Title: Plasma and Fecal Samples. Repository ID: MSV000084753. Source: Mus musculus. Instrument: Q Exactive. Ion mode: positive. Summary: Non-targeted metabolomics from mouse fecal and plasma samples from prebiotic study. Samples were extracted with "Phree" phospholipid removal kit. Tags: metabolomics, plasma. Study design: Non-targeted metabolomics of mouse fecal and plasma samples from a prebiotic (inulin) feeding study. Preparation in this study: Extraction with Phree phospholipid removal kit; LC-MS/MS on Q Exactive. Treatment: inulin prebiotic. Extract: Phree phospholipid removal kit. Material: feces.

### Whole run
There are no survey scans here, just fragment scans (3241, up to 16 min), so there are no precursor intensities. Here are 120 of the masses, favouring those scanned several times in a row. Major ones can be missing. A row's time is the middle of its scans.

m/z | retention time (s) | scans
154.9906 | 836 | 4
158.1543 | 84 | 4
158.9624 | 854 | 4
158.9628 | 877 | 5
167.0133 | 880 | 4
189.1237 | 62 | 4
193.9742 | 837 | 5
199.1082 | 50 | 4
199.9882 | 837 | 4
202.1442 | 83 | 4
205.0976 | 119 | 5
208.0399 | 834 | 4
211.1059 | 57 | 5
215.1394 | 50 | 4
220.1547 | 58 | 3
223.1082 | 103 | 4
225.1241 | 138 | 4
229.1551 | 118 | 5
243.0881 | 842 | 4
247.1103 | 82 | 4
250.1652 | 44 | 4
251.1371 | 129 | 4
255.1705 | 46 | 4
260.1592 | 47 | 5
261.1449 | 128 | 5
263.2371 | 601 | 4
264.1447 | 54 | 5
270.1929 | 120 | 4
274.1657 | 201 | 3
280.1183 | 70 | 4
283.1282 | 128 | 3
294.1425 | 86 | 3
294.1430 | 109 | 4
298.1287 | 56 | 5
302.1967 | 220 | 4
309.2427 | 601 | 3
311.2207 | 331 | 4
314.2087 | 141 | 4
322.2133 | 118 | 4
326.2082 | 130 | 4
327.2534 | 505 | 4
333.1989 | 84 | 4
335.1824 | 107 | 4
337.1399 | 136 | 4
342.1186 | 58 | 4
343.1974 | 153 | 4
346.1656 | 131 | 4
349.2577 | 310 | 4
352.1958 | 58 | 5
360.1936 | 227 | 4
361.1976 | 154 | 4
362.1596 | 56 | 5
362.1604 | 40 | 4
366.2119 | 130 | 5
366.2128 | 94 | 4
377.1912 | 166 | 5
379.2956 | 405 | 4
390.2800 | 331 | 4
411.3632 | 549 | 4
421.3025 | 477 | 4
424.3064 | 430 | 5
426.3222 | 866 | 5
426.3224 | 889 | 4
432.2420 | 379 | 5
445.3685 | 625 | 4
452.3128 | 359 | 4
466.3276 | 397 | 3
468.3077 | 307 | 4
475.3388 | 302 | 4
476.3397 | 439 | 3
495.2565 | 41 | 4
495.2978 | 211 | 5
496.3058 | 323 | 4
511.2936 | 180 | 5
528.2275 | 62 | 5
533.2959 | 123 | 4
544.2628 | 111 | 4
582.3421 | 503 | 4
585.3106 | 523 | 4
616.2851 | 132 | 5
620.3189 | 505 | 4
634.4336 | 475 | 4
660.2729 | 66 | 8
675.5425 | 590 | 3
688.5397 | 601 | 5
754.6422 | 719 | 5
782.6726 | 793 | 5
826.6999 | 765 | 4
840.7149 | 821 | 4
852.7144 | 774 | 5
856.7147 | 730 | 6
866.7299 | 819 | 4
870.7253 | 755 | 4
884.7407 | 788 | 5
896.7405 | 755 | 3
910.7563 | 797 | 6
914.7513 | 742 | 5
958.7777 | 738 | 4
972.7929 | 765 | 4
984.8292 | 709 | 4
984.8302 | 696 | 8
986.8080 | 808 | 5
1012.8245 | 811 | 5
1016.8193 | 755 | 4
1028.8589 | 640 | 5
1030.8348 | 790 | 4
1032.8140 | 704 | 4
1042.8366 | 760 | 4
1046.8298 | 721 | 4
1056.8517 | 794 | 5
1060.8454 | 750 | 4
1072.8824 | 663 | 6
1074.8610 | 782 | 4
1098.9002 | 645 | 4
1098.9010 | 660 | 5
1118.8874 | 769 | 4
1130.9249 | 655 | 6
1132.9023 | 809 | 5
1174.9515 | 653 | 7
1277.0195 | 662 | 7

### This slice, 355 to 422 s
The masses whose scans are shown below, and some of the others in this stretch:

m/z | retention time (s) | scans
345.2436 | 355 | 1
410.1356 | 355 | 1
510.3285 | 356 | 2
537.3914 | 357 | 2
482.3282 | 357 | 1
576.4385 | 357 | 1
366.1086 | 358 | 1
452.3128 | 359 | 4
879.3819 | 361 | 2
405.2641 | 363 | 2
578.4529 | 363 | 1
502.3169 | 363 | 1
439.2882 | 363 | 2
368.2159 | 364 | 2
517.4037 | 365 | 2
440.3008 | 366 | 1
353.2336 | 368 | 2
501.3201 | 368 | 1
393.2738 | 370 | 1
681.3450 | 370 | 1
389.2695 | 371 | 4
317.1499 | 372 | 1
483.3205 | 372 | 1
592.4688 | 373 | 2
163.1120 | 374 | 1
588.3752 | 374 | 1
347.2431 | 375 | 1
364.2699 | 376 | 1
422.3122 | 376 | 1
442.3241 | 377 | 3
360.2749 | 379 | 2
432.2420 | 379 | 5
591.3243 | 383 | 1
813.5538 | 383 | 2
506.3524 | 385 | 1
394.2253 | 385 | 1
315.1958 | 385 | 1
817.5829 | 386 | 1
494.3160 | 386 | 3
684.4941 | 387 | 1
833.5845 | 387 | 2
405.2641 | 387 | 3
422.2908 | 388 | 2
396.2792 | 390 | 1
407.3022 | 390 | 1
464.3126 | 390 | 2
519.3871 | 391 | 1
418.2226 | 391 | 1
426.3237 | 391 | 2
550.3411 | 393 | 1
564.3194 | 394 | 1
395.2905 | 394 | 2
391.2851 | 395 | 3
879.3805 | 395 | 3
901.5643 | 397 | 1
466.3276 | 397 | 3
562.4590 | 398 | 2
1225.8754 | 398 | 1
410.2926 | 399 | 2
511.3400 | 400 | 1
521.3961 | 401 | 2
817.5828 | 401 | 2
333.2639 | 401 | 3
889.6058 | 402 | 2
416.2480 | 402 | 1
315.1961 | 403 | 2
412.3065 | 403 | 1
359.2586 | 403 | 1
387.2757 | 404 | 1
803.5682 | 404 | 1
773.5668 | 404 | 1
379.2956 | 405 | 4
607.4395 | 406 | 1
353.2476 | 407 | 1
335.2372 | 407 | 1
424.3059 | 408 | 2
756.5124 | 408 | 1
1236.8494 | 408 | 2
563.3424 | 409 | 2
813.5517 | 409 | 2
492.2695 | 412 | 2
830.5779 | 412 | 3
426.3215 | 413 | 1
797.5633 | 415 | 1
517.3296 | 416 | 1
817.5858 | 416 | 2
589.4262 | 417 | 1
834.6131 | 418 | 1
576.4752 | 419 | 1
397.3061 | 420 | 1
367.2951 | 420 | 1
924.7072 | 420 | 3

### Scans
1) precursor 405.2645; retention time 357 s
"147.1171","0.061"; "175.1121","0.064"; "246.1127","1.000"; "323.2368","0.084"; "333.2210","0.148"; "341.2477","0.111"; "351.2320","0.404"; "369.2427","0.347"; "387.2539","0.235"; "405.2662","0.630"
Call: Likely formula C24H36O5 ([M+H]+, ion C24H37O5+). (p = 0.81). Class: Steroids and steroid derivatives.
Structure candidates for C24H36O5 [M+H]+, most likely first: 12alpha-hydroxy-3,7-diketocholanic acid, CC(CCC(=O)O)C1CCC2C3C(=O)CC4CC(=O)CCC4(C)C3CC(O)C12C, p=15%; 3alpha,12alpha-Dihydroxy-6-oxo-5beta-chol-7-en-24-oic Acid, CC(CCC(=O)O)C1CCC2C3=CC(=O)C4CC(O)CCC4(C)C3CC(O)C21C, p=9%; 6,7-diketolithocholic acid, CC(CCC(=O)O)C1CCC2C3C(=O)C(=O)C4CC(O)CCC4(C)C3CCC12C, p=4%; 3alpha-Hydroxy-1,7-dioxo-5beta-cholan-24-oic Acid, CC(CCC(=O)O)C1CCC2C3C(=O)CC4CC(O)CC(=O)C4(C)C3CCC12C, p=4%; 2beta,3beta-Dihydroxy-6-oxo-5alpha-chol-7-en-24-oic acid, CC(CCC(=O)O)C1CCC2C3=CC(=O)C4CC(O)C(O)CC4(C)C3CCC21C, p=3%; none of these, p=65%
Fragment ions: m/z 147.1171 C11H15+; m/z 175.1121 C12H15O+; m/z 323.2368 C23H31O+; m/z 333.2210 C24H29O+; m/z 341.2477 C23H33O2+ (loss of CH2O2 + H2O); m/z 351.2320 C24H31O2+ (loss of 3 H2O); m/z 369.2427 C24H33O3+ (loss of 2 H2O); m/z 387.2539 C24H35O4+ (loss of H2O); m/z 405.2662 C24H37O5+ precursor

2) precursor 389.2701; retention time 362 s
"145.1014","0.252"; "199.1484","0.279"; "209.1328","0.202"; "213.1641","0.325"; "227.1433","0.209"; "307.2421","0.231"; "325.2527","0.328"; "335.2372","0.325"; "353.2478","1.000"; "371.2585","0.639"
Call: The ion is C24H37O4+. (p = 0.98). Class: Steroids and steroid derivatives. A better scan would help confirm this.
Fragment ions: m/z 145.1014 C11H13+; m/z 199.1484 C15H19+; m/z 209.1328 C16H17+; m/z 213.1641 C16H21+; m/z 227.1433 C16H19O+; m/z 307.2421 C23H31+; m/z 325.2527 C23H33O+ (loss of CH2O2 + H2O); m/z 335.2372 C24H31O+ (loss of 3 H2O); m/z 353.2478 C24H33O2+ (loss of 2 H2O); m/z 371.2585 C24H35O3+ (loss of H2O)

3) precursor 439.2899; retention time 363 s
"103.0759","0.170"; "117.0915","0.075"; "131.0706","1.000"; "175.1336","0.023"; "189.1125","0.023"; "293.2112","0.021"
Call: Likely formula C21H42O9 ([M+H]+, ion C21H43O9+). (p = 0.86). Class: Organooxygen compounds.
Structure candidates for C21H42O9 [M+H]+, most likely first: CC(O)COC(C)COC(C)COC(C)COC(C)COC(C)COC(C)C(=O)O (in silico), p=15%; CC(O)COC(C)COC(C)COC(C)COC(C)COC(C)COCCC(=O)O, p=9%; none of these, p=76%
Fragment ions: m/z 103.0759 C5H11O2+; m/z 117.0915 C6H13O2+; m/z 131.0706 C6H11O3+

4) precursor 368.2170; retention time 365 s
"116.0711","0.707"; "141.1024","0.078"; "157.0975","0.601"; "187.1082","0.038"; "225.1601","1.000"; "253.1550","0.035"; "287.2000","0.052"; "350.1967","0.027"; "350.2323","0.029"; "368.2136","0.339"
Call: By mass alone: 157.0975 C7H13N2O2+, 141.1024 C7H13N2O+, 116.0711 C5H10NO2+.

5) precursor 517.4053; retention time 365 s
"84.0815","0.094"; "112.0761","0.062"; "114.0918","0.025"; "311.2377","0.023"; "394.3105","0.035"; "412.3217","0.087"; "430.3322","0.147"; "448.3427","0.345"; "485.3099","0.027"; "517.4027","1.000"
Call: By mass alone: 114.0918 C6H12NO+, 112.0761 C6H10NO+, 84.0815 C5H10N+.

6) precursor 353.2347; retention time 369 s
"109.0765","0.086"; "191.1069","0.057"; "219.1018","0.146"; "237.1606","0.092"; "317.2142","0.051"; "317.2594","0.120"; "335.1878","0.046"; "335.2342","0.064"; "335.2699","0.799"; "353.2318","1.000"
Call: Losses from the precursor: HCl to 317.2594. By mass alone: 109.0765 C6H9N2+.

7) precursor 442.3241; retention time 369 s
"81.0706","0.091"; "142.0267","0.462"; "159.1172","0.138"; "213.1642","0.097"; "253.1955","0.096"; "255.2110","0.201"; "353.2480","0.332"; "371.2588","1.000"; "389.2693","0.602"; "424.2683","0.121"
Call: By mass alone: 159.1172 C12H15+, 81.0706 C6H9+.

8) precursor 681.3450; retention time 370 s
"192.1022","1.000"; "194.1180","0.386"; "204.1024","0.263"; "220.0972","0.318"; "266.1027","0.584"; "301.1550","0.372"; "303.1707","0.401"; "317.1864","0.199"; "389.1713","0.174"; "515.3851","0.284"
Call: Unassigned.

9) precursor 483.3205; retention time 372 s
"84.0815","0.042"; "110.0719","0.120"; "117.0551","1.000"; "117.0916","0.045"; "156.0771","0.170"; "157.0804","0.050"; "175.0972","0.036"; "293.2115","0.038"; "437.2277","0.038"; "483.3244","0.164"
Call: By mass alone: 156.0771 C6H10N3O2+, 117.0551 C5H9O3+.

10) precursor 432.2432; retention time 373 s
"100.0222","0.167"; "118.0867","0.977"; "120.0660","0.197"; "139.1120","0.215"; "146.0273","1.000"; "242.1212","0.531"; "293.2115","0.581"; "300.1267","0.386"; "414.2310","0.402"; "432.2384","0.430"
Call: Likely formula C21H37NO6S ([M+H]+, ion C21H38NO6S+). A better scan would help confirm this. (p = 0.79).
Structure candidates for C21H37NO6S [M+H]+, most likely first: CCCCCC(O)C(C=CC(=O)CCCCCCCC(=O)O)SCC(N)C(=O)O (in silico), p=9%; CCCCCC1OC1C(CC(=O)CCCCCCCC(=O)O)SCC(N)C(=O)O (in silico), p=5%; none of these, p=86%
Fragment ions: m/z 100.0222 C4H6NS+; m/z 118.0867 C5H12NO2+; m/z 120.0660 C4H10NO3+; m/z 139.1120 C9H15O+; m/z 146.0273 C5H8NO2S+; m/z 242.1212 C12H20NO2S+; m/z 293.2115 C18H29O3+; m/z 300.1267 C14H22NO4S+; m/z 414.2310 C21H36NO5S+ (loss of H2O); m/z 432.2384 C21H38NO6S+ precursor

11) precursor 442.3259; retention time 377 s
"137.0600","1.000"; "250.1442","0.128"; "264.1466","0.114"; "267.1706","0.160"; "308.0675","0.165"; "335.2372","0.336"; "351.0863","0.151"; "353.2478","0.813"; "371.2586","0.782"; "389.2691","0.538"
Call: Unknown.

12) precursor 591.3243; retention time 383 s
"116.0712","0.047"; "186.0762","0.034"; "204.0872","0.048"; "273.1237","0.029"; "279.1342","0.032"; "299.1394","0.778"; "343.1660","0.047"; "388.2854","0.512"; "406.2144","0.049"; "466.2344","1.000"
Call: Formula candidates: C26H47N4O11+, score 0.08.

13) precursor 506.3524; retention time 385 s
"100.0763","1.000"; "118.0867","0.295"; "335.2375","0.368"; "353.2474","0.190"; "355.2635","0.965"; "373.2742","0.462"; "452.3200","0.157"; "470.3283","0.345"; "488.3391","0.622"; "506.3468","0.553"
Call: Losses from the precursor: 3 H2O to 452.3200. By mass alone: 118.0867 C5H12NO2+, 100.0763 C5H10NO+.

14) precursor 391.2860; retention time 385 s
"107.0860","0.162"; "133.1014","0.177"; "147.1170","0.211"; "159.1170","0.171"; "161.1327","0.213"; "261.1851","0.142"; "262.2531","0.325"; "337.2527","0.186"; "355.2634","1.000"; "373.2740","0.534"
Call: By mass alone: 161.1327 C12H17+, 159.1170 C12H15+, 147.1170 C11H15+, 133.1014 C10H13+, 107.0860 C8H11+.

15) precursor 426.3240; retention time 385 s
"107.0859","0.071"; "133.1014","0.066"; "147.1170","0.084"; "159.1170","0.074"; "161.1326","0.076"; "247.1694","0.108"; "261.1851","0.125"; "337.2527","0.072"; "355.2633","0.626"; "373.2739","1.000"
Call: [M+NH4]+ of C24H40O5; best candidate, uncertain: Muricholic acid, CC(CCC(=O)O)C1CCC2C3C(O)C(O)C4CC(O)CCC4(C)C3CCC12C. (p = 0.68). Class: Steroids and steroid derivatives. A better scan would help confirm this.
Structure candidates for C24H40O5 [M+NH4]+, most likely first: Muricholic acid, CC(CCC(=O)O)C1CCC2C3C(O)C(O)C4CC(O)CCC4(C)C3CCC12C, p=68%; CC(CCC(=O)O)C1CCC2C3C(O)CC4CC(O)CCC4(C)C3C(O)CC12C, p=4%; none of these, p=28%
Fragment ions: m/z 107.0859 C8H11+; m/z 133.1014 C10H13+; m/z 147.1170 C11H15+; m/z 159.1170 C12H15+; m/z 161.1326 C12H17+; m/z 337.2527 C24H33O+; m/z 355.2633 C24H35O2+; m/z 373.2739 C24H37O3+ (loss of 2 H2O + NH3)

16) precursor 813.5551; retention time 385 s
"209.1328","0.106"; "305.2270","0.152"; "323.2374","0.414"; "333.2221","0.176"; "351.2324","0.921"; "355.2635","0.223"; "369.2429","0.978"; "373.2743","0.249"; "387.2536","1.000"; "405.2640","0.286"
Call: Ion formula probably C48H77O10+. (p = 0.53).
Fragment ions: m/z 209.1328 C16H17+; m/z 305.2270 C23H29+; m/z 323.2374 C23H31O+; m/z 333.2221 C24H29O+; m/z 351.2324 C24H31O2+; m/z 355.2635 C24H35O2+; m/z 369.2429 C24H33O3+; m/z 373.2743 C24H37O3+; m/z 387.2536 C24H35O4+; m/z 405.2640 C24H37O5+

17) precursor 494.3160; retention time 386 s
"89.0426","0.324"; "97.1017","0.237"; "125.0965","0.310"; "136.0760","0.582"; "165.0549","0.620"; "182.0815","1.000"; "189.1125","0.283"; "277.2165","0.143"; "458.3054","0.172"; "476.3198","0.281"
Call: By mass alone: 136.0760 C8H10NO+, 125.0965 C8H13O+, 97.1017 C7H13+. Formula candidates: C24H50NO5P2+, score 0.47.

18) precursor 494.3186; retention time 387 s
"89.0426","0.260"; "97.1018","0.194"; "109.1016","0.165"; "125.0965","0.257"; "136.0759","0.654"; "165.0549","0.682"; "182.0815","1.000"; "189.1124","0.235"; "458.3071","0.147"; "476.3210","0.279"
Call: By mass alone: 136.0759 C8H10NO+, 125.0965 C8H13O+, 109.1016 C8H13+, 97.1018 C7H13+.

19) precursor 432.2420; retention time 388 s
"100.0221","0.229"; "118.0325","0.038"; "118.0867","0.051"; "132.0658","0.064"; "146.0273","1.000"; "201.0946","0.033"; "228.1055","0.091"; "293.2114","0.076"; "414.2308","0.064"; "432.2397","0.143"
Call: Likely formula C21H37NO6S ([M+H]+, ion C21H38NO6S+). A better scan would help confirm this. (p = 0.84).
Structure candidates for C21H37NO6S [M+H]+, most likely first: CCCCCC(O)C(C=CC(=O)CCCCCCCC(=O)O)SCC(N)C(=O)O (in silico), p=10%; CCCCCC1OC1C(CC(=O)CCCCCCCC(=O)O)SCC(N)C(=O)O (in silico), p=6%; none of these, p=84%
Fragment ions: m/z 100.0221 C4H6NS+; m/z 118.0867 C5H12NO2+; m/z 132.0658 C5H10NO3+; m/z 146.0273 C5H8NO2S+; m/z 228.1055 C11H18NO2S+; m/z 293.2114 C18H29O3+; m/z 414.2308 C21H36NO5S+ (loss of H2O); m/z 432.2397 C21H38NO6S+ precursor

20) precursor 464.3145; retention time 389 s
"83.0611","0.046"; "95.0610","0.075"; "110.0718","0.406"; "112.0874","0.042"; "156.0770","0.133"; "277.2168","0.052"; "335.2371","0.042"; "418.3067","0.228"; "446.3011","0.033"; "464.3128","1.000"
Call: Ion formula probably C25H42N3O5+. A better scan would help confirm this. (p = 0.76).
Fragment ions: m/z 83.0611 C4H7N2+; m/z 95.0610 C5H7N2+; m/z 110.0718 C5H8N3+; m/z 112.0874 C5H10N3+; m/z 156.0770 C6H10N3O2+; m/z 277.2168 C18H29O2+; m/z 335.2371 C24H31O+; m/z 418.3067 C24H40N3O3+ (loss of CH2O2); m/z 446.3011 C25H40N3O4+ (loss of H2O); m/z 464.3128 C25H42N3O5+ precursor

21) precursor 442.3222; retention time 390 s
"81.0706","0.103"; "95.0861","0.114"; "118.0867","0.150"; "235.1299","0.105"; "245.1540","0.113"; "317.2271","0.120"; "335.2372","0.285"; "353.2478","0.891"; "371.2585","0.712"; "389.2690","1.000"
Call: By mass alone: 118.0867 C5H12NO2+, 95.0861 C7H11+, 81.0706 C6H9+.

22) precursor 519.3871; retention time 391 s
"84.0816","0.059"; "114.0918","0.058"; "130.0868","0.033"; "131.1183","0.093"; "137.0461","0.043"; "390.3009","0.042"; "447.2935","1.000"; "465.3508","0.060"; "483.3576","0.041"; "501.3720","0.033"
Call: By mass alone: 131.1183 C6H15N2O+, 114.0918 C6H12NO+, 84.0816 C5H10N+.

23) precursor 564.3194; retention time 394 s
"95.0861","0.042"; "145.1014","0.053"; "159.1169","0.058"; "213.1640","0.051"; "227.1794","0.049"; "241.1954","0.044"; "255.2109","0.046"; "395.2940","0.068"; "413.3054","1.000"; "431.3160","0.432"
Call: Likely formula C27H46O9S ([M+NH4]+, ion C27H50NO9S+).

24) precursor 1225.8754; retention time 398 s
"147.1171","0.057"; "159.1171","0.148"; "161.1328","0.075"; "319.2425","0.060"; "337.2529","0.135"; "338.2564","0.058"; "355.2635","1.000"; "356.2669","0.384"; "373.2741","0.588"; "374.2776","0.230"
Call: By mass alone: 161.1328 C12H17+, 159.1171 C12H15+, 147.1171 C11H15+.

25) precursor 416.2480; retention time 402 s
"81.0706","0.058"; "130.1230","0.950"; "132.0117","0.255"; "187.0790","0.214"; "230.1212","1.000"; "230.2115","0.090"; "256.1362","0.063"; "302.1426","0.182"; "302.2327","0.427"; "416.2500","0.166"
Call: Formula candidates: C21H38NO5S+, score 0.51. The first would be C21H37NO5S as [M+H]+. If C21H38NO5S+: fragment formulas: 302.2327 C16H32NO4+, 302.1426 C14H24NO4S+, 256.1362 C13H22NO2S+, 230.2115 C13H28NO2+, 230.1212 C11H20NO2S+, 187.0790 C9H15O2S+, 132.0117 C4H6NO2S+, 130.1230 C7H16NO+, 81.0706 C6H9+.

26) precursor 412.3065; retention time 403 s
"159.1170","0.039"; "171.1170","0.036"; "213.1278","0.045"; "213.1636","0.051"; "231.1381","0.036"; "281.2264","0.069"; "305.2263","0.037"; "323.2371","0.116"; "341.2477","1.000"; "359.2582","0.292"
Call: [M+NH4]+ of C23H38O5; best candidate, uncertain: Norcholic acid, CC(CC(=O)O)C1CCC2C3C(O)CC4CC(O)CCC4(C)C3CC(O)C12C. (p = 0.53). Class: Steroids and steroid derivatives.
Structure candidates for C23H38O5 [M+NH4]+, most likely first: Norcholic acid, CC(CC(=O)O)C1CCC2C3C(O)CC4CC(O)CCC4(C)C3CC(O)C12C, p=53%; CC(CCC(=O)O)C1CCC2C1C(O)CC1C2C(O)CC2CC(O)CCC21C, p=8%; CC(CCC(=O)O)C1CCC2C3C(O)CC4CC(O)CCC4C3CC(O)C12C, p=5%; Noravicholic acid, CC(CC(=O)O)C1C(O)CC2C3C(O)CC4CC(O)CCC4(C)C3CCC21C, p=4%; CC(CCC(=O)O)C1C(O)CC2C1CCC1C2C(O)CC2CC(O)CCC21C, p=4%; none of these, p=26%
Fragment ions: m/z 213.1278 C15H17O+; m/z 213.1636 C16H21+; m/z 281.2264 C21H29+; m/z 323.2371 C23H31O+; m/z 341.2477 C23H33O2+; m/z 359.2582 C23H35O3+ (loss of 2 H2O + NH3)

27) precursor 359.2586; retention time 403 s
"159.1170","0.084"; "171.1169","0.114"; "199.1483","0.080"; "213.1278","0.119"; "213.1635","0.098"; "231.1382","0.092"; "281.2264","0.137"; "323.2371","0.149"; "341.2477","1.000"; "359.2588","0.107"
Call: Comes out with scan 26, and together they fit one molecule, C23H38O5, as [M+NH4]+ there and [M+H-2H2O]+ here. That would make the ion C23H35O3+.
Fragment ions: m/z 159.1170 C12H15+; m/z 171.1169 C13H15+; m/z 199.1483 C15H19+; m/z 213.1278 C15H17O+; m/z 213.1635 C16H21+; m/z 231.1382 C15H19O2+; m/z 281.2264 C21H29+ (loss of C2H6O3); m/z 323.2371 C23H31O+ (loss of 2 H2O); m/z 341.2477 C23H33O2+ (loss of H2O); m/z 359.2588 C23H35O3+ precursor

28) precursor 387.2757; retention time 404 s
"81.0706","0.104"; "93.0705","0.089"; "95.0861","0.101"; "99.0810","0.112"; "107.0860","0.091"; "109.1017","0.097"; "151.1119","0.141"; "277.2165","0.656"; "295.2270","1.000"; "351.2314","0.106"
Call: Likely formula C21H38O6 ([M+H]+, ion C21H39O6+). (p = 0.94).
Fragment ions: m/z 81.0706 C6H9+; m/z 93.0705 C7H9+; m/z 95.0861 C7H11+; m/z 99.0810 C6H11O+; m/z 107.0860 C8H11+; m/z 109.1017 C8H13+; m/z 151.1119 C10H15O+; m/z 277.2165 C18H29O2+; m/z 295.2270 C18H31O3+ (loss of C3H8O3)

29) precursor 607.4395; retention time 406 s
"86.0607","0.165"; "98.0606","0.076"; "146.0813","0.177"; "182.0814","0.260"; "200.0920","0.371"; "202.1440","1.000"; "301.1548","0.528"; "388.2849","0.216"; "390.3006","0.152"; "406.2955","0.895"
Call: By mass alone: 146.0813 C6H12NO3+, 98.0606 C5H8NO+, 86.0607 C4H8NO+.

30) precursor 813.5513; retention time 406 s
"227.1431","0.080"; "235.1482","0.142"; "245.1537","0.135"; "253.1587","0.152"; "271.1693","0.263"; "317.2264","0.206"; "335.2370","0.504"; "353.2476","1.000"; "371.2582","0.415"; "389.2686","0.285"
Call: The ion is C48H77O10+. (p = 1.00). Class: Steroids and steroid derivatives.
Fragment ions: m/z 227.1431 C16H19O+; m/z 235.1482 C18H19+; m/z 245.1537 C16H21O2+; m/z 253.1587 C18H21O+; m/z 271.1693 C18H23O2+; m/z 317.2264 C24H29+; m/z 335.2370 C24H31O+; m/z 353.2476 C24H33O2+; m/z 371.2582 C24H35O3+; m/z 389.2686 C24H37O4+

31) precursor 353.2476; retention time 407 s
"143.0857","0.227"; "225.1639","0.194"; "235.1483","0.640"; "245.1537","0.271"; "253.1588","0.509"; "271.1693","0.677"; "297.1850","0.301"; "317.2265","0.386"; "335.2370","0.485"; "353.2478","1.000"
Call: The ion is C24H33O2+. (p = 0.99). Class: Steroids and steroid derivatives. May be an in-source fragment.
Fragment ions: m/z 143.0857 C11H11+; m/z 225.1639 C17H21+; m/z 235.1483 C18H19+; m/z 245.1537 C16H21O2+; m/z 253.1588 C18H21O+; m/z 271.1693 C18H23O2+ (loss of C6H10); m/z 297.1850 C20H25O2+ (loss of C4H8); m/z 317.2265 C24H29+ (loss of 2 H2O); m/z 335.2370 C24H31O+ (loss of H2O); m/z 353.2478 C24H33O2+ precursor

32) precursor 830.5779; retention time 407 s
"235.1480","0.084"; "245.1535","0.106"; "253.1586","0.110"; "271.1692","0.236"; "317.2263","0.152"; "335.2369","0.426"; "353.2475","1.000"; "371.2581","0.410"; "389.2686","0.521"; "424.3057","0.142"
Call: Likely 3-Dehydrocholic acid, CC(CCC(=O)O)C1CCC2C3C(O)CC4CC(=O)CCC4(C)C3CC(O)C12C or a close isomer (C24H38O5, [2M+NH4]+). (p = 0.78). Class: Steroids and steroid derivatives. Another ion of the same compound would help confirm this.
Fragment ions: m/z 235.1480 C18H19+; m/z 245.1535 C16H21O2+; m/z 253.1586 C18H21O+; m/z 271.1692 C18H23O2+; m/z 317.2263 C24H29+; m/z 335.2369 C24H31O+; m/z 353.2475 C24H33O2+; m/z 371.2581 C24H35O3+; m/z 389.2686 C24H37O4+; m/z 424.3057 C24H42NO5+

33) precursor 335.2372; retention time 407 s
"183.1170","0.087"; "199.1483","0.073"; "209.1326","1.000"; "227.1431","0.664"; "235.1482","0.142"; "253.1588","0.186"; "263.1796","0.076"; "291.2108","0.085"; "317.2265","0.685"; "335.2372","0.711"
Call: Ion formula probably C24H31O+. May be an in-source fragment. (p = 0.85).
Fragment ions: m/z 183.1170 C14H15+; m/z 199.1483 C15H19+; m/z 209.1326 C16H17+; m/z 227.1431 C16H19O+; m/z 235.1482 C18H19+; m/z 253.1588 C18H21O+ (loss of C6H10); m/z 263.1796 C20H23+ (loss of C4H8O); m/z 291.2108 C22H27+ (loss of C2H4O); m/z 317.2265 C24H29+ (loss of H2O); m/z 335.2372 C24H31O+ precursor

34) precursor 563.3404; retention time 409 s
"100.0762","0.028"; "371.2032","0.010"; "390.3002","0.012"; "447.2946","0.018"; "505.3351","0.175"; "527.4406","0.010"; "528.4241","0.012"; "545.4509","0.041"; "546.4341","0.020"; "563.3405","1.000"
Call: Likely formula C26H52O11 ([M+Na]+, ion C26H52NaO11+). Another ion of the same compound would help confirm this. (p = 0.89).
Fragment ions: m/z 371.2032 C17H32NaO7+; m/z 505.3351 C24H50NaO9+ (loss of C2H2O2); m/z 563.3405 C26H52NaO11+ precursor

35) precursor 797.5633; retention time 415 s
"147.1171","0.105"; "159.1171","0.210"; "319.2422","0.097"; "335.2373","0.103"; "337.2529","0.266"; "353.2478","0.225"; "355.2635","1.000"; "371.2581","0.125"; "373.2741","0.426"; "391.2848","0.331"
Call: By mass alone: 159.1171 C12H15+, 147.1171 C11H15+.

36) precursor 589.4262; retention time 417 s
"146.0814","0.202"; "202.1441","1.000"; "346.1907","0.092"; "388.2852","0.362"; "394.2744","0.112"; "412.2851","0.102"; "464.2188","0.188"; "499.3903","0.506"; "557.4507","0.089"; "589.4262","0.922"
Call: By mass alone: 146.0814 C6H12NO3+.

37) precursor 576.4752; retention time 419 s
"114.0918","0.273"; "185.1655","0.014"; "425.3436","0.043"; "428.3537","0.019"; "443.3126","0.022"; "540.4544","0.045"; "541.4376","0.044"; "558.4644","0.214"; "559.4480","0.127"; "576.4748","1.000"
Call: Likely formula C34H61N3O4 ([M+H]+, ion C34H62N3O4+). (p = 0.94). Class: Steroids and steroid derivatives.
Structure candidates for C34H61N3O4 [M+H]+, most likely first: CC(=O)NCCCCNCCCCNC(=O)CCC(C)C1CCC2C3C(O)CC4CC(O)CCC4(C)C3CCC12C (in silico), p=8%; CCC(=O)NCCCCNCCCNC(=O)CCC(C)C1CCC2C3C(O)CC4CC(O)CCC4(C)C3CCC12C (in silico), p=5%; none of these, p=87%
Fragment ions: m/z 114.0918 C6H12NO+; m/z 185.1655 C10H21N2O+; m/z 428.3537 C28H46NO2+; m/z 540.4544 C34H58N3O2+ (loss of 2 H2O); m/z 541.4376 C34H57N2O3+ (loss of H2O + NH3); m/z 558.4644 C34H60N3O3+ (loss of H2O); m/z 559.4480 C34H59N2O4+ (loss of NH3); m/z 576.4748 C34H62N3O4+ precursor

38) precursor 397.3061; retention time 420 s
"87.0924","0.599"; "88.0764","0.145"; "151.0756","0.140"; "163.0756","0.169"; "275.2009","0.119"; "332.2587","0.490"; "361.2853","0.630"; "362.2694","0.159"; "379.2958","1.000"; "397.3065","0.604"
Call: Ion formula probably C22H41N2O4+. (p = 0.89).
Fragment ions: m/z 87.0924 C4H11N2+; m/z 88.0764 C4H10NO+; m/z 151.0756 C9H11O2+; m/z 163.0756 C10H11O2+; m/z 332.2587 C21H34NO2+; m/z 361.2853 C22H37N2O2+ (loss of 2 H2O); m/z 362.2694 C22H36NO3+ (loss of H2O + NH3); m/z 379.2958 C22H39N2O3+ (loss of H2O); m/z 397.3065 C22H41N2O4+ precursor

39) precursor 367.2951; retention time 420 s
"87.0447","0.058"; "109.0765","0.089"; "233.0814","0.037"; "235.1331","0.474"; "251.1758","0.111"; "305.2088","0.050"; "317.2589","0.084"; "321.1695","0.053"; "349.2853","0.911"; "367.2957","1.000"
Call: Likely formula C21H38N2O3 ([M+H]+, ion C21H39N2O3+). (p = 0.76).
Fragment ions: m/z 87.0447 C4H7O2+; m/z 109.0765 C6H9N2+; m/z 251.1758 C14H23N2O2+; m/z 317.2589 C20H33N2O+; m/z 349.2853 C21H37N2O2+ (loss of H2O); m/z 367.2957 C21H39N2O3+ precursor

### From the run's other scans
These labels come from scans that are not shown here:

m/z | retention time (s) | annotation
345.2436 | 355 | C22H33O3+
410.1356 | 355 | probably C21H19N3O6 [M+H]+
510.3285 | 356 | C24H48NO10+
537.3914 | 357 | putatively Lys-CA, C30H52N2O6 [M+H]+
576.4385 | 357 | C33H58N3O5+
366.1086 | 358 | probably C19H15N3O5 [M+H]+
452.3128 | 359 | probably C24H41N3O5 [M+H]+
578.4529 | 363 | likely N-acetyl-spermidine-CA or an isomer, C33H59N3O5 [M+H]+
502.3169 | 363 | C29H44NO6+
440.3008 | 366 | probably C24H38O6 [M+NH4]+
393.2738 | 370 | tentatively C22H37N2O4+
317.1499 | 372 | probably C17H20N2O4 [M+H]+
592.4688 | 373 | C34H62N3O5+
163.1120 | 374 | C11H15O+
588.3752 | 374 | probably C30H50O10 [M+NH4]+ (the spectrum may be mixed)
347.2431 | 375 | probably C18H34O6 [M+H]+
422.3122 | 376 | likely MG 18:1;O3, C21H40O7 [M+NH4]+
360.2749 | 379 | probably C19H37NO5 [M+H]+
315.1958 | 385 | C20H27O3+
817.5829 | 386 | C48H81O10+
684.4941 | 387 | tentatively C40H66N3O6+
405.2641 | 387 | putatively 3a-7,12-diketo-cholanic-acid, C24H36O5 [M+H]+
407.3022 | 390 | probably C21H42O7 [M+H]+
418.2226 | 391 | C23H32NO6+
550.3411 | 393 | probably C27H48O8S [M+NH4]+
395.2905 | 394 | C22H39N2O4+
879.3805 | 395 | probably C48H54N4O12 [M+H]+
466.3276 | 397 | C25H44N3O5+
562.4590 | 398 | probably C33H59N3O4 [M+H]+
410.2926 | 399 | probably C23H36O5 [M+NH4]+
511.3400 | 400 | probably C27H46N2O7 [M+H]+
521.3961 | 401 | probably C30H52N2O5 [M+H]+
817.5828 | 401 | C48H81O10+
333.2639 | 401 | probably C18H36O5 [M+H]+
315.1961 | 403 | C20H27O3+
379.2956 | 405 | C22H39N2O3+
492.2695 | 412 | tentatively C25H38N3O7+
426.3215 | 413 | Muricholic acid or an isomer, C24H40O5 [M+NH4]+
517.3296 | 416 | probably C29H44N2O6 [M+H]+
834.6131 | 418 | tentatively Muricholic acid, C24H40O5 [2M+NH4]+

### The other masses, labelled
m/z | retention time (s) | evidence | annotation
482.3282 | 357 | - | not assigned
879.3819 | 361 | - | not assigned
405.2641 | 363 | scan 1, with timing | probably [M+H-H2O]+ of the molecule that gives 440.3008 (C24H38O6)
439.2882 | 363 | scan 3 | probably C21H42O9 [M+H]+
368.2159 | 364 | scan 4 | not assigned
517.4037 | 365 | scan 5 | not assigned
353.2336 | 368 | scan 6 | not assigned
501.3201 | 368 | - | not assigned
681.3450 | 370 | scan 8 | not assigned
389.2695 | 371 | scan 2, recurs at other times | probably C24H37O4+ (perhaps background, or a peak's tail)
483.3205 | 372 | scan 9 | not assigned
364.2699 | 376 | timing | probably [M+NH4]+ of the molecule that gives 347.2431 (C18H34O6)
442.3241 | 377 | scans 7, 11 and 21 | not assigned
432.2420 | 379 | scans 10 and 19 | probably C21H37NO6S [M+H]+
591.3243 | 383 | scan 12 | not assigned
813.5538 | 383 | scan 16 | tentatively C48H77O10+
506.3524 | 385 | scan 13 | not assigned
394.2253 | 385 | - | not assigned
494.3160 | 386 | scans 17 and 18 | not assigned
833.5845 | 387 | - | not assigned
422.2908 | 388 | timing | probably [M+NH4]+ of the molecule that gives 405.2641 (putatively 3a-7,12-diketo-cholanic-acid)
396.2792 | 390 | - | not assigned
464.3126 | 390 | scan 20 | tentatively C25H42N3O5+
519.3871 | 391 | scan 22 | not assigned
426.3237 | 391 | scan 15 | tentatively Muricholic acid, C24H40O5 [M+NH4]+
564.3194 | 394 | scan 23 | probably C27H46O9S [M+NH4]+
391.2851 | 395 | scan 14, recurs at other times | not assigned (perhaps background, or a peak's tail)
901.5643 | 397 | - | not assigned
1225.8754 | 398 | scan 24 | not assigned
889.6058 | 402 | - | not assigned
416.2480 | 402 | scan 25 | not assigned
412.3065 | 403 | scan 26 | tentatively Norcholic acid, C23H38O5 [M+NH4]+
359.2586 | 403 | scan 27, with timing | probably [M+H-2H2O]+ of the molecule that gives 412.3065 (tentatively Norcholic acid)
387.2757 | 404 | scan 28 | probably C21H38O6 [M+H]+
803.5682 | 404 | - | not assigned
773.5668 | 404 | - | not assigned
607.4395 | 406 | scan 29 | not assigned
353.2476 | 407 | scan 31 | C24H33O2+
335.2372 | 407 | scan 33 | tentatively C24H31O+
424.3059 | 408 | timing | probably [M+NH4]+ of the molecule that gives 830.5779 (likely 3-Dehydrocholic acid or an isomer)
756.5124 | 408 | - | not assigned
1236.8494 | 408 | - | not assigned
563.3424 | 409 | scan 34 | probably C26H52O11 [M+Na]+
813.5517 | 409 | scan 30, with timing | probably [2M+H]+ of the molecule that gives 830.5779 (likely 3-Dehydrocholic acid or an isomer)
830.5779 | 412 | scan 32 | likely 3-Dehydrocholic acid or an isomer, C24H38O5 [2M+NH4]+
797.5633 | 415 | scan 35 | not assigned
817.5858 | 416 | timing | probably [2M+H]+ of the molecule that gives 426.3215 (Muricholic acid or an isomer)
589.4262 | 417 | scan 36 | not assigned
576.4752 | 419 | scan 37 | probably C34H61N3O4 [M+H]+
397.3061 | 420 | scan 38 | tentatively C22H41N2O4+
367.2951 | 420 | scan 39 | probably C21H38N2O3 [M+H]+
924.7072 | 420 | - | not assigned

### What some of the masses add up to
- At 366 s, 2 masses probably come from one molecule, C24H38O6: 440.3008 [M+NH4]+ and 405.2641 [M+H-H2O]+.
- At 375 s, 2 masses probably come from one molecule, C18H34O6: 347.2431 [M+H]+ and 364.2699 [M+NH4]+.
- At 387 s, 2 masses probably come from one molecule, putatively 3a-7,12-diketo-cholanic-acid (C24H36O5): 405.2641 [M+H]+ and 422.2908 [M+NH4]+.
- At 403 s, 2 masses probably come from one molecule, tentatively Norcholic acid (C23H38O5): 412.3065 [M+NH4]+ and 359.2586 [M+H-2H2O]+.
- At 412 s, 3 masses probably come from one molecule, likely 3-Dehydrocholic acid or an isomer (C24H38O5): 830.5779 [2M+NH4]+, 424.3059 [M+NH4]+ and 813.5517 [2M+H]+.
- At 413 s, 2 masses probably come from one molecule, Muricholic acid or an isomer (C24H40O5): 426.3215 [M+NH4]+ and 817.5858 [2M+H]+.